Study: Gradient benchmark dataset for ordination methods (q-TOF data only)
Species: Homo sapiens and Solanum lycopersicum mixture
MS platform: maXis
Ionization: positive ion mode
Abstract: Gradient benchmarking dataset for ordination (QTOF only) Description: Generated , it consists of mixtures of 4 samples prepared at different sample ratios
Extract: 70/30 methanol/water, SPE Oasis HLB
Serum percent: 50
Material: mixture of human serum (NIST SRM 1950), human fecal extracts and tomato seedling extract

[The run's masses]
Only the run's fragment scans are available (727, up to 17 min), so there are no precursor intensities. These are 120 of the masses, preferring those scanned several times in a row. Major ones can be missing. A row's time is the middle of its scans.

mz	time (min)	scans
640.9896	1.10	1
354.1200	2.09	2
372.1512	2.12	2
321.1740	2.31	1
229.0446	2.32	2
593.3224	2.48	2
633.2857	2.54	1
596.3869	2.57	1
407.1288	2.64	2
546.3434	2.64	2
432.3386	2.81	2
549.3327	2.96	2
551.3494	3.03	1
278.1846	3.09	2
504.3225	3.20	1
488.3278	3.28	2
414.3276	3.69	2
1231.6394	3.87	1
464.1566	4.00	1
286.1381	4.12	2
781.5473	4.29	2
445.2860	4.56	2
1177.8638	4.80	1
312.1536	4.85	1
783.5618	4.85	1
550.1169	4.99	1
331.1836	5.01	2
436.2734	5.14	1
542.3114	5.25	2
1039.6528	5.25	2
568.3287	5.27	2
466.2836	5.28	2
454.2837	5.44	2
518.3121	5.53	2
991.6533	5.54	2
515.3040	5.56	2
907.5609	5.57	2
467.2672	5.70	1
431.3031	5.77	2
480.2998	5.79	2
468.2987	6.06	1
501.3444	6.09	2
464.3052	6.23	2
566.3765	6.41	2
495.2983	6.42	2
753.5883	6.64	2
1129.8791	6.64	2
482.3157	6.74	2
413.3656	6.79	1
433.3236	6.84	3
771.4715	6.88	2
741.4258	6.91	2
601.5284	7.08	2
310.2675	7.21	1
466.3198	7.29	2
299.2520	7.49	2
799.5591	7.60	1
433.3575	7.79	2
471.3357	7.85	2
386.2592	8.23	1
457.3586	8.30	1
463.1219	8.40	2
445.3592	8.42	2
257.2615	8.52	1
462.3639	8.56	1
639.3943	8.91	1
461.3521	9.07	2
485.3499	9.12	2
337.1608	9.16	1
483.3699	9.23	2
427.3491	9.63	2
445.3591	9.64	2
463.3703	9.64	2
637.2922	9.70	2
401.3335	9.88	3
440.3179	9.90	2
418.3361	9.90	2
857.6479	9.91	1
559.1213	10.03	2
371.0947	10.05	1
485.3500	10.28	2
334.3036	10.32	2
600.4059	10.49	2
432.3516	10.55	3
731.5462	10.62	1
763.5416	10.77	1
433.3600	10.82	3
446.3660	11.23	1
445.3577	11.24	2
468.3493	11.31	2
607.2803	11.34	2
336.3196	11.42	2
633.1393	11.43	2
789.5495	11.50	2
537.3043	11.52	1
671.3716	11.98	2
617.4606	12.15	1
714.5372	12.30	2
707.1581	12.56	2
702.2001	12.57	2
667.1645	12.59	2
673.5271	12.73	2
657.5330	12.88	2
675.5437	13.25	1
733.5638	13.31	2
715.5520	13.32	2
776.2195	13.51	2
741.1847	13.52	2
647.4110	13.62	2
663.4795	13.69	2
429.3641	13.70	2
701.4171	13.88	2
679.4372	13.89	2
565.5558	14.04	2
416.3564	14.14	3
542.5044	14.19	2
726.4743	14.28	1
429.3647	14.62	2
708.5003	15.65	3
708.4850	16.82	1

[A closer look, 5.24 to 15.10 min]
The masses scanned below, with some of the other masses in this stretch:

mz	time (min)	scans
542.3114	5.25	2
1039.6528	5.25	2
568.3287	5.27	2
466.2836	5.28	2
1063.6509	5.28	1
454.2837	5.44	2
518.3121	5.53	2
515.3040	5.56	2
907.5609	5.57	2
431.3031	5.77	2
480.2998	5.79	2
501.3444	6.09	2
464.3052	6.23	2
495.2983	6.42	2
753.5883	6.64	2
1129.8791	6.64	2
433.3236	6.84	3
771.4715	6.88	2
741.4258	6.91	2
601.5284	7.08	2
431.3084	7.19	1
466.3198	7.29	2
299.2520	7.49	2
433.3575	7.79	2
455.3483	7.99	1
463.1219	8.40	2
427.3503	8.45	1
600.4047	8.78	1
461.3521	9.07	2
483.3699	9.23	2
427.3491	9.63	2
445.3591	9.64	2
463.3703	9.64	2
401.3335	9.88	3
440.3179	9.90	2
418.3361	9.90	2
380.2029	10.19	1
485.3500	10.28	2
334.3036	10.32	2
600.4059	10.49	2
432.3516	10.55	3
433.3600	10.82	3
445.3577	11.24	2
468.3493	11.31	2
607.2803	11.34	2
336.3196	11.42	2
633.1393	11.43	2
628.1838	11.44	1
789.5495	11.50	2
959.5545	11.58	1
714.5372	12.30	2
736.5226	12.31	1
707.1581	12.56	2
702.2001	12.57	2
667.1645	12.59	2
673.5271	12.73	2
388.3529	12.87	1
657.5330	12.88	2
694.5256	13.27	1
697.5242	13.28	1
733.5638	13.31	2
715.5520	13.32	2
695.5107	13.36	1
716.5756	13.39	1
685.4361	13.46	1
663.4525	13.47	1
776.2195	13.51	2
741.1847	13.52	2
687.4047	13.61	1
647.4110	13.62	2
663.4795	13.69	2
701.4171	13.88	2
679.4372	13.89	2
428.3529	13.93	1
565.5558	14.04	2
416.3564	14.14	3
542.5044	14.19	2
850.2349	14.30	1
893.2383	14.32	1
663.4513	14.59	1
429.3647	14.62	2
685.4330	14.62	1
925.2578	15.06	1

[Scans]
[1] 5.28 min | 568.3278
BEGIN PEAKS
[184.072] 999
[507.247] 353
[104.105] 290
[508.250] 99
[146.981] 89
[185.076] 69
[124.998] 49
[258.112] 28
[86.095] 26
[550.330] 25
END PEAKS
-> A weak lead: PC 18:1;O2, C26H50NO10P, [M+H]+. A better scan would help confirm this.
Annotated peaks: 104.105 C5H14NO+; 124.998 C2H6O4P+; 184.072 C5H15NO4P+

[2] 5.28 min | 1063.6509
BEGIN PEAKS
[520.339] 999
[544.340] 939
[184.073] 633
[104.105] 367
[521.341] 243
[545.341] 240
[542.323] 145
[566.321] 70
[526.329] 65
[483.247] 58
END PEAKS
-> Ion formula probably C52H100N2NaO14P2+. What was isolated is the M+2 isotope of that ion.

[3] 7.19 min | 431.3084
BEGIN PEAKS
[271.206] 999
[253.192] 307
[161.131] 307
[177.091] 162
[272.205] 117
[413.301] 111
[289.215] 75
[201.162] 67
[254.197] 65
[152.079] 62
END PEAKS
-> C22H43N2O6+; most likely C22H42N2O6 as [M+H]+. No structure assigned. A better scan would help confirm this.
Annotated peaks: 161.131 C12H17+; 177.091 C11H13O2+; 201.162 C15H21+; 271.206 C19H27O+; 413.301 C22H41N2O5+ (loss of H2O)
Possible structures for C22H42N2O6 [M+H]+ (probability): 24% N-3-hydroxy-13-methyl-hexadecanoyl glycyl-serine, CC(C)CCCCCCCCCCCC(O)CC(=O)NCC(=O)NC(CO)C(=O)O; 4% CCCCCCCCCCCCCCC(O)CC(=O)NCC(=O)NC(CO)C(=O)O (in silico); 72% other

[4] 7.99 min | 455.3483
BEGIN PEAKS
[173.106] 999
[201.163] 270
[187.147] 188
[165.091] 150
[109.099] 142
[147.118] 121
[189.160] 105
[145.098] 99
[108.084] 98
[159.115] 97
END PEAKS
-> Ion formula probably C30H47O3+. Some main peaks are unassigned, so the spectrum may be mixed.

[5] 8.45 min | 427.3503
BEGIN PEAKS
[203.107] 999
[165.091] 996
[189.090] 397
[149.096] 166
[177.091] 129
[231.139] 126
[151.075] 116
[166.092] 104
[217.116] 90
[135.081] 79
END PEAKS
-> Ion formula probably C24H47N2O4+. This spectrum alone may not be enough to confirm it.
Annotated peaks: 135.081 C9H11O+; 149.096 C10H13O+; 151.075 C9H11O2+; 165.091 C10H13O2+; 177.091 C11H13O2+; 189.090 C12H13O2+; 203.107 C13H15O2+; 217.116 C9H17N2O4+; 231.139 C15H19O2+

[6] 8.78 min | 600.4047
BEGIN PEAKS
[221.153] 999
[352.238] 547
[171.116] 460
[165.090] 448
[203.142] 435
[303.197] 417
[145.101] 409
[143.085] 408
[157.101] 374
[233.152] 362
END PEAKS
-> A weak lead: LPC 24:4, C32H58NO7P, [M+H]+. A better scan would help confirm this.
Annotated peaks: 143.085 C11H11+; 145.101 C11H13+; 157.101 C12H13+; 165.090 C10H13O2+; 171.116 C13H15+; 203.142 C14H19O+; 221.153 C14H21O2+; 233.152 C15H21O2+; 303.197 C19H27O3+

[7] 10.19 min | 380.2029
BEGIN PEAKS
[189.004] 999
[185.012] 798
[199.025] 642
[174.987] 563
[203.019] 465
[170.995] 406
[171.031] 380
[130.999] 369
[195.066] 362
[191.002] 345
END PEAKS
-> Reads as metal adduct ion.

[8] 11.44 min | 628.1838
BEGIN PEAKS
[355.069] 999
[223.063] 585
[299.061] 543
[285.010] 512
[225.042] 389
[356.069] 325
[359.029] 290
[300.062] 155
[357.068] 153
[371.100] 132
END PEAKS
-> Reads as siloxane background ion.

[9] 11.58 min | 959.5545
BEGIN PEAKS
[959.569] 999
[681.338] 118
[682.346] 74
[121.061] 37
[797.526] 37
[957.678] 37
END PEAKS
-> A weak lead: PI 42:7, C51H85O13P, [M+Na]+. Another ion of the same compound would help confirm this.
Annotated peaks: 121.061 C6H10NaO+; 959.569 precursor

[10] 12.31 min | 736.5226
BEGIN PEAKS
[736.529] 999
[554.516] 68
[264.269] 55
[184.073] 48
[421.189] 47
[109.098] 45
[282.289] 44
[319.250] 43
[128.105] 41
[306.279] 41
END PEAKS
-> Ion formula probably C42H75NO7P+. A better scan would help confirm this.
Annotated peaks: 128.105 C7H14NO+; 184.073 C5H15NO4P+; 264.269 C18H34N+; 306.279 C20H36NO+; 554.516 C34H68NO4+; 736.529 precursor

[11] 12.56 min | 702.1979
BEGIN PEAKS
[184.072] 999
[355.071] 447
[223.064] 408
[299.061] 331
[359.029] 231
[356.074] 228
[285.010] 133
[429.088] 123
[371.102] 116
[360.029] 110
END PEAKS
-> Reads as siloxane background ion.

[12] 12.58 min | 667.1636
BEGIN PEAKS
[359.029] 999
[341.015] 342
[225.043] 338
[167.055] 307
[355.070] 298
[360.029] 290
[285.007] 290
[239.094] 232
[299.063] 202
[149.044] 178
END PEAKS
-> Reads as siloxane background ion.

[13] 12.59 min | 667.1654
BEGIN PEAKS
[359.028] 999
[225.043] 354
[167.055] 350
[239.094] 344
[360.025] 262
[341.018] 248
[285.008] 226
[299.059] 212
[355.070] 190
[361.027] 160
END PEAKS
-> Reads as siloxane background ion.

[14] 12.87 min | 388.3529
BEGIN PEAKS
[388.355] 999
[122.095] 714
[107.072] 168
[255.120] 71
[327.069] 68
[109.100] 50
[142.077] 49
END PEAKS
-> Ion formula probably C24H47NNaO+. Another ion of the same compound would help confirm this.

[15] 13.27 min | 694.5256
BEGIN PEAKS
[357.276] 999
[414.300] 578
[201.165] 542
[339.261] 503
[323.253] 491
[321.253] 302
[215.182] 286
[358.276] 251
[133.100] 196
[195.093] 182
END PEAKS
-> Ion formula probably C40H72NO8+. Another ion of the same compound would help confirm this.
Annotated peaks: 133.100 C10H13+; 201.165 C15H21+; 357.276 C24H37O2+; 358.276 C23H36NO2+

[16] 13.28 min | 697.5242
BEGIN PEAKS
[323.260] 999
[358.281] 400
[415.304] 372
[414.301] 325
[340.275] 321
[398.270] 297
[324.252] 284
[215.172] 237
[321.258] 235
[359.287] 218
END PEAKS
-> Ion formula probably C40H73O9+. Another ion of the same compound would help confirm this.
Annotated peaks: 321.258 C24H33+; 323.260 C20H35O3+; 415.304 C23H43O6+

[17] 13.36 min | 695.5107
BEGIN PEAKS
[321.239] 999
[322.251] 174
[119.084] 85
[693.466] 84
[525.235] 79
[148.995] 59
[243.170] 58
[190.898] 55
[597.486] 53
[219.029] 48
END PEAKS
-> Ion formula probably C40H71O9+. Another ion of the same compound would help confirm this.
Annotated peaks: 119.084 C9H11+; 219.029 C11H7O5+; 321.239 C20H33O3+; 597.486 C39H65O4+

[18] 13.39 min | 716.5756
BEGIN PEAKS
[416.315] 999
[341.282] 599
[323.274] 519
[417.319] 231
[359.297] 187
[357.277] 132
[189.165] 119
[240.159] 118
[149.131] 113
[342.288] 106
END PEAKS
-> C44H78NO6+; most likely C44H77NO6 as [M+H]+. No structure assigned.
Annotated peaks: 149.131 C11H17+; 189.165 C14H21+; 240.159 C13H22NO3+; 323.274 C24H35+; 341.282 C24H37O+; 357.277 C24H37O2+; 359.297 C24H39O2+; 416.315 C26H42NO3+
Possible structures for C44H77NO6 [M+H]+ (probability): 17% CCCCCCC(O)CCCCCCCCCCC(=O)OC1CCC2(C)C(CCC3C2CCC2(C)C(C(C)CCC(=O)NCC(=O)O)CCC32)C1 (in silico); 83% other

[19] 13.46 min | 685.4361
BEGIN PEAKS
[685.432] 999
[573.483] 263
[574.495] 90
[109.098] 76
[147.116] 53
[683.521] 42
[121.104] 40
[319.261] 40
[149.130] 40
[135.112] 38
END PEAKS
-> Composition C42H63NaO4P+; not identified further. Another ion of the same compound would help confirm this.

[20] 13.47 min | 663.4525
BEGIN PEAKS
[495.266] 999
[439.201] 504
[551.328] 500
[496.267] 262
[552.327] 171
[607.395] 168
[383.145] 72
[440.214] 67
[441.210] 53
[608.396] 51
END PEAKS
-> [M+H]+ of C42H63O4P, probably Tris(2,4-di-tert-butylphenyl)phosphate, CC(C)(C)c1ccc(OP(=O)(Oc2ccc(C(C)(C)C)cc2C(C)(C)C)Oc2ccc(C(C)(C)C)cc2C(C)(C)C)c(C(C)(C)C)c1. Likely class: Organic phosphoric acids and derivatives.
Annotated peaks: 439.201 C26H32O4P+; 495.266 C30H40O4P+; 551.328 C34H48O4P+; 607.395 C38H56O4P+ (loss of C4H8)
Possible structures for C42H63O4P [M+H]+ (probability): 83% Tris(2,4-di-tert-butylphenyl)phosphate, CC(C)(C)c1ccc(OP(=O)(Oc2ccc(C(C)(C)C)cc2C(C)(C)C)Oc2ccc(C(C)(C)C)cc2C(C)(C)C)c(C(C)(C)C)c1; 17% other

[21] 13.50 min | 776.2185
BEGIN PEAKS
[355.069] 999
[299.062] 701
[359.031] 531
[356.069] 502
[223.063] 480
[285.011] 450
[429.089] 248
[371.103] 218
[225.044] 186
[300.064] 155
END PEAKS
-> Reads as siloxane background ion.

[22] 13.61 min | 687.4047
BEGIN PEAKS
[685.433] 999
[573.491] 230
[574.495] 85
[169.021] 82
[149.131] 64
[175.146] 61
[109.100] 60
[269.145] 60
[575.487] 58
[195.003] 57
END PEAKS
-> Ion formula probably C44H56NaO5+. Another ion of the same compound would help confirm this.

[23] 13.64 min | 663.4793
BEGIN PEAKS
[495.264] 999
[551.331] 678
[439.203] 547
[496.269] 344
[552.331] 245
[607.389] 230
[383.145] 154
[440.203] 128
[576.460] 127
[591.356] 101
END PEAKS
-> Ion formula probably C37H68NaO8+. This spectrum alone may not be enough to confirm it. Some main peaks are unassigned, so the spectrum may be mixed.

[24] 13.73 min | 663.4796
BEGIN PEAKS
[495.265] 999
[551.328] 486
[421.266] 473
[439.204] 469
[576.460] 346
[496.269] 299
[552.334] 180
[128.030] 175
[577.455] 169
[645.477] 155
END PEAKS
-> Ion formula probably C37H68NaO8+. This spectrum alone may not be enough to confirm it. Some main peaks are unassigned, so the spectrum may be mixed.

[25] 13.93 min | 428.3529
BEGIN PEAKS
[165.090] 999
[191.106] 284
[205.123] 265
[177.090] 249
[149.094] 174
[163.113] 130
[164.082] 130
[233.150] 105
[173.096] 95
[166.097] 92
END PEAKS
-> Ion formula probably C28H46NO2+. Likely class: Prenol lipids.
Annotated peaks: 149.094 C10H13O+; 163.113 C11H15O+; 165.090 C10H13O2+; 173.096 C12H13O+; 177.090 C11H13O2+; 191.106 C12H15O2+; 205.123 C13H17O2+

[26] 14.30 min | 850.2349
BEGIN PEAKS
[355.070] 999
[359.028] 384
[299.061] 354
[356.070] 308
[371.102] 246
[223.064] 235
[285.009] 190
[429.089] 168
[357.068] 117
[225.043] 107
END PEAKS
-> Reads as siloxane background ion.

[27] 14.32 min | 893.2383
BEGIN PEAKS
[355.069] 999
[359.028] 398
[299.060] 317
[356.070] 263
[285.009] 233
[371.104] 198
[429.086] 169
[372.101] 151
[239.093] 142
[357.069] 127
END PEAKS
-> Reads as siloxane background ion.

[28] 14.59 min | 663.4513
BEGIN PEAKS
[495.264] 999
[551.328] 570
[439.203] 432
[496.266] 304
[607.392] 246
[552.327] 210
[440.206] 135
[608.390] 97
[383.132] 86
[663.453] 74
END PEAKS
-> [M+H]+ of C42H63O4P, probably Tris(2,4-di-tert-butylphenyl)phosphate, CC(C)(C)c1ccc(OP(=O)(Oc2ccc(C(C)(C)C)cc2C(C)(C)C)Oc2ccc(C(C)(C)C)cc2C(C)(C)C)c(C(C)(C)C)c1. Likely class: Organic phosphoric acids and derivatives.
Annotated peaks: 439.203 C26H32O4P+; 495.264 C30H40O4P+; 551.328 C34H48O4P+; 607.392 C38H56O4P+ (loss of C4H8); 663.453 precursor
Possible structures for C42H63O4P [M+H]+ (probability): 84% Tris(2,4-di-tert-butylphenyl)phosphate, CC(C)(C)c1ccc(OP(=O)(Oc2ccc(C(C)(C)C)cc2C(C)(C)C)Oc2ccc(C(C)(C)C)cc2C(C)(C)C)c(C(C)(C)C)c1; 16% other

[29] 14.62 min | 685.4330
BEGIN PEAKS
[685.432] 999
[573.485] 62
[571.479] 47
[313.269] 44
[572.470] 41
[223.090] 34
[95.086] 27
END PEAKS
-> Composition C42H63NaO4P+; not identified further. Another ion of the same compound would help confirm this.

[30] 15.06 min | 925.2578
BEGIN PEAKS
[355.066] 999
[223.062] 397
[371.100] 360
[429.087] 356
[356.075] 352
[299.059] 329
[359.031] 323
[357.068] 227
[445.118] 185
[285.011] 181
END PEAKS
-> Reads as siloxane background ion.

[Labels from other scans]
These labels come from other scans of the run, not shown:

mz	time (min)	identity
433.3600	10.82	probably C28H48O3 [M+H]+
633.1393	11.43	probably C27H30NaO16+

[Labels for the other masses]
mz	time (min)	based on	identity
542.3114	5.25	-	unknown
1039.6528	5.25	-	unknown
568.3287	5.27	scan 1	tentatively PC 18:1;O2, C26H50NO10P [M+H]+
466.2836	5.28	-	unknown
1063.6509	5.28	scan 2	perhaps an isotope peak of C52H100N2NaO14P2+
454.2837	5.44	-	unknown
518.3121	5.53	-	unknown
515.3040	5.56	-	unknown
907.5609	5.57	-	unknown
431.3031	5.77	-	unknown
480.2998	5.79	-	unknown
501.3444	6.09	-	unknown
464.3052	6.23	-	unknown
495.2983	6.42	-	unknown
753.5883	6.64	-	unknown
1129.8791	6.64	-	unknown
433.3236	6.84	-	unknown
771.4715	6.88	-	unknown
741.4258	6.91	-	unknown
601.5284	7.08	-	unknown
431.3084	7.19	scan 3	probably C22H42N2O6 [M+H]+
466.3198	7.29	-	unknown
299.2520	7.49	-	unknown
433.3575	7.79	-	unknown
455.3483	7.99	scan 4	tentatively C30H47O3+ (the spectrum may be mixed)
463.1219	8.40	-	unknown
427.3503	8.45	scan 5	tentatively C24H47N2O4+
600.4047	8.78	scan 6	tentatively LPC 24:4, C32H58NO7P [M+H]+
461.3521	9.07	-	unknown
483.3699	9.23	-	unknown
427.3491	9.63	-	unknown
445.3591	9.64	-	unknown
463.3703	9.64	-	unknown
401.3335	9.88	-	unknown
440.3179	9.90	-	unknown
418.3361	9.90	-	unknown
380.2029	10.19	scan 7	probably a metal adduct ion
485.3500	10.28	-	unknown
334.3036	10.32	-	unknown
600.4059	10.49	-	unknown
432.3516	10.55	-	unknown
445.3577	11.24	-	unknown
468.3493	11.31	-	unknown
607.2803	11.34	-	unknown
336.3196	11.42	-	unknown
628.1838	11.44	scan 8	probably a siloxane background ion
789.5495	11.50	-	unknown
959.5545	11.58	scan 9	tentatively PI 42:7, C51H85O13P [M+Na]+
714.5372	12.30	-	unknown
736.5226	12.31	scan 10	tentatively C42H75NO7P+
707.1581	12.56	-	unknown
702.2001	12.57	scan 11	probably a siloxane background ion
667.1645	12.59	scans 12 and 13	probably a siloxane background ion
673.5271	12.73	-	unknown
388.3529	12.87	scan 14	tentatively C24H47NNaO+
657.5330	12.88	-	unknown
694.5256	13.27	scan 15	tentatively C40H72NO8+
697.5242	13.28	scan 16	tentatively C40H73O9+
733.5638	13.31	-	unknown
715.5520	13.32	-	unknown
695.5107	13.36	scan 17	tentatively C40H71O9+
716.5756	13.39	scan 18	probably C44H77NO6 [M+H]+
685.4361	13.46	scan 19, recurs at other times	probably C42H63NaO4P+ (perhaps background, or a peak's tail)
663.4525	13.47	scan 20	likely Tris(2,4-di-tert-butylphenyl)phosphate, C42H63O4P [M+H]+, usually a lab contaminant
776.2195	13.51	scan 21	probably a siloxane background ion
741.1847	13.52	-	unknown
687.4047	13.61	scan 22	tentatively C44H56NaO5+
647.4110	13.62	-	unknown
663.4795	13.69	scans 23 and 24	tentatively C37H68NaO8+ (the spectrum may be mixed)
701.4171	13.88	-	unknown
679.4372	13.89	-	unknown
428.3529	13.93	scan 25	tentatively C28H46NO2+
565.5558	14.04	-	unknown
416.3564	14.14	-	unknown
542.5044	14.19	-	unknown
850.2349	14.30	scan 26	probably a siloxane background ion
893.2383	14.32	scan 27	probably a siloxane background ion
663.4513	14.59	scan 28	likely Tris(2,4-di-tert-butylphenyl)phosphate, C42H63O4P [M+H]+, usually a lab contaminant
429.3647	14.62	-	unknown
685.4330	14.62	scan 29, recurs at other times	probably C42H63NaO4P+ (perhaps background, or a peak's tail)
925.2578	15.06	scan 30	probably a siloxane background ion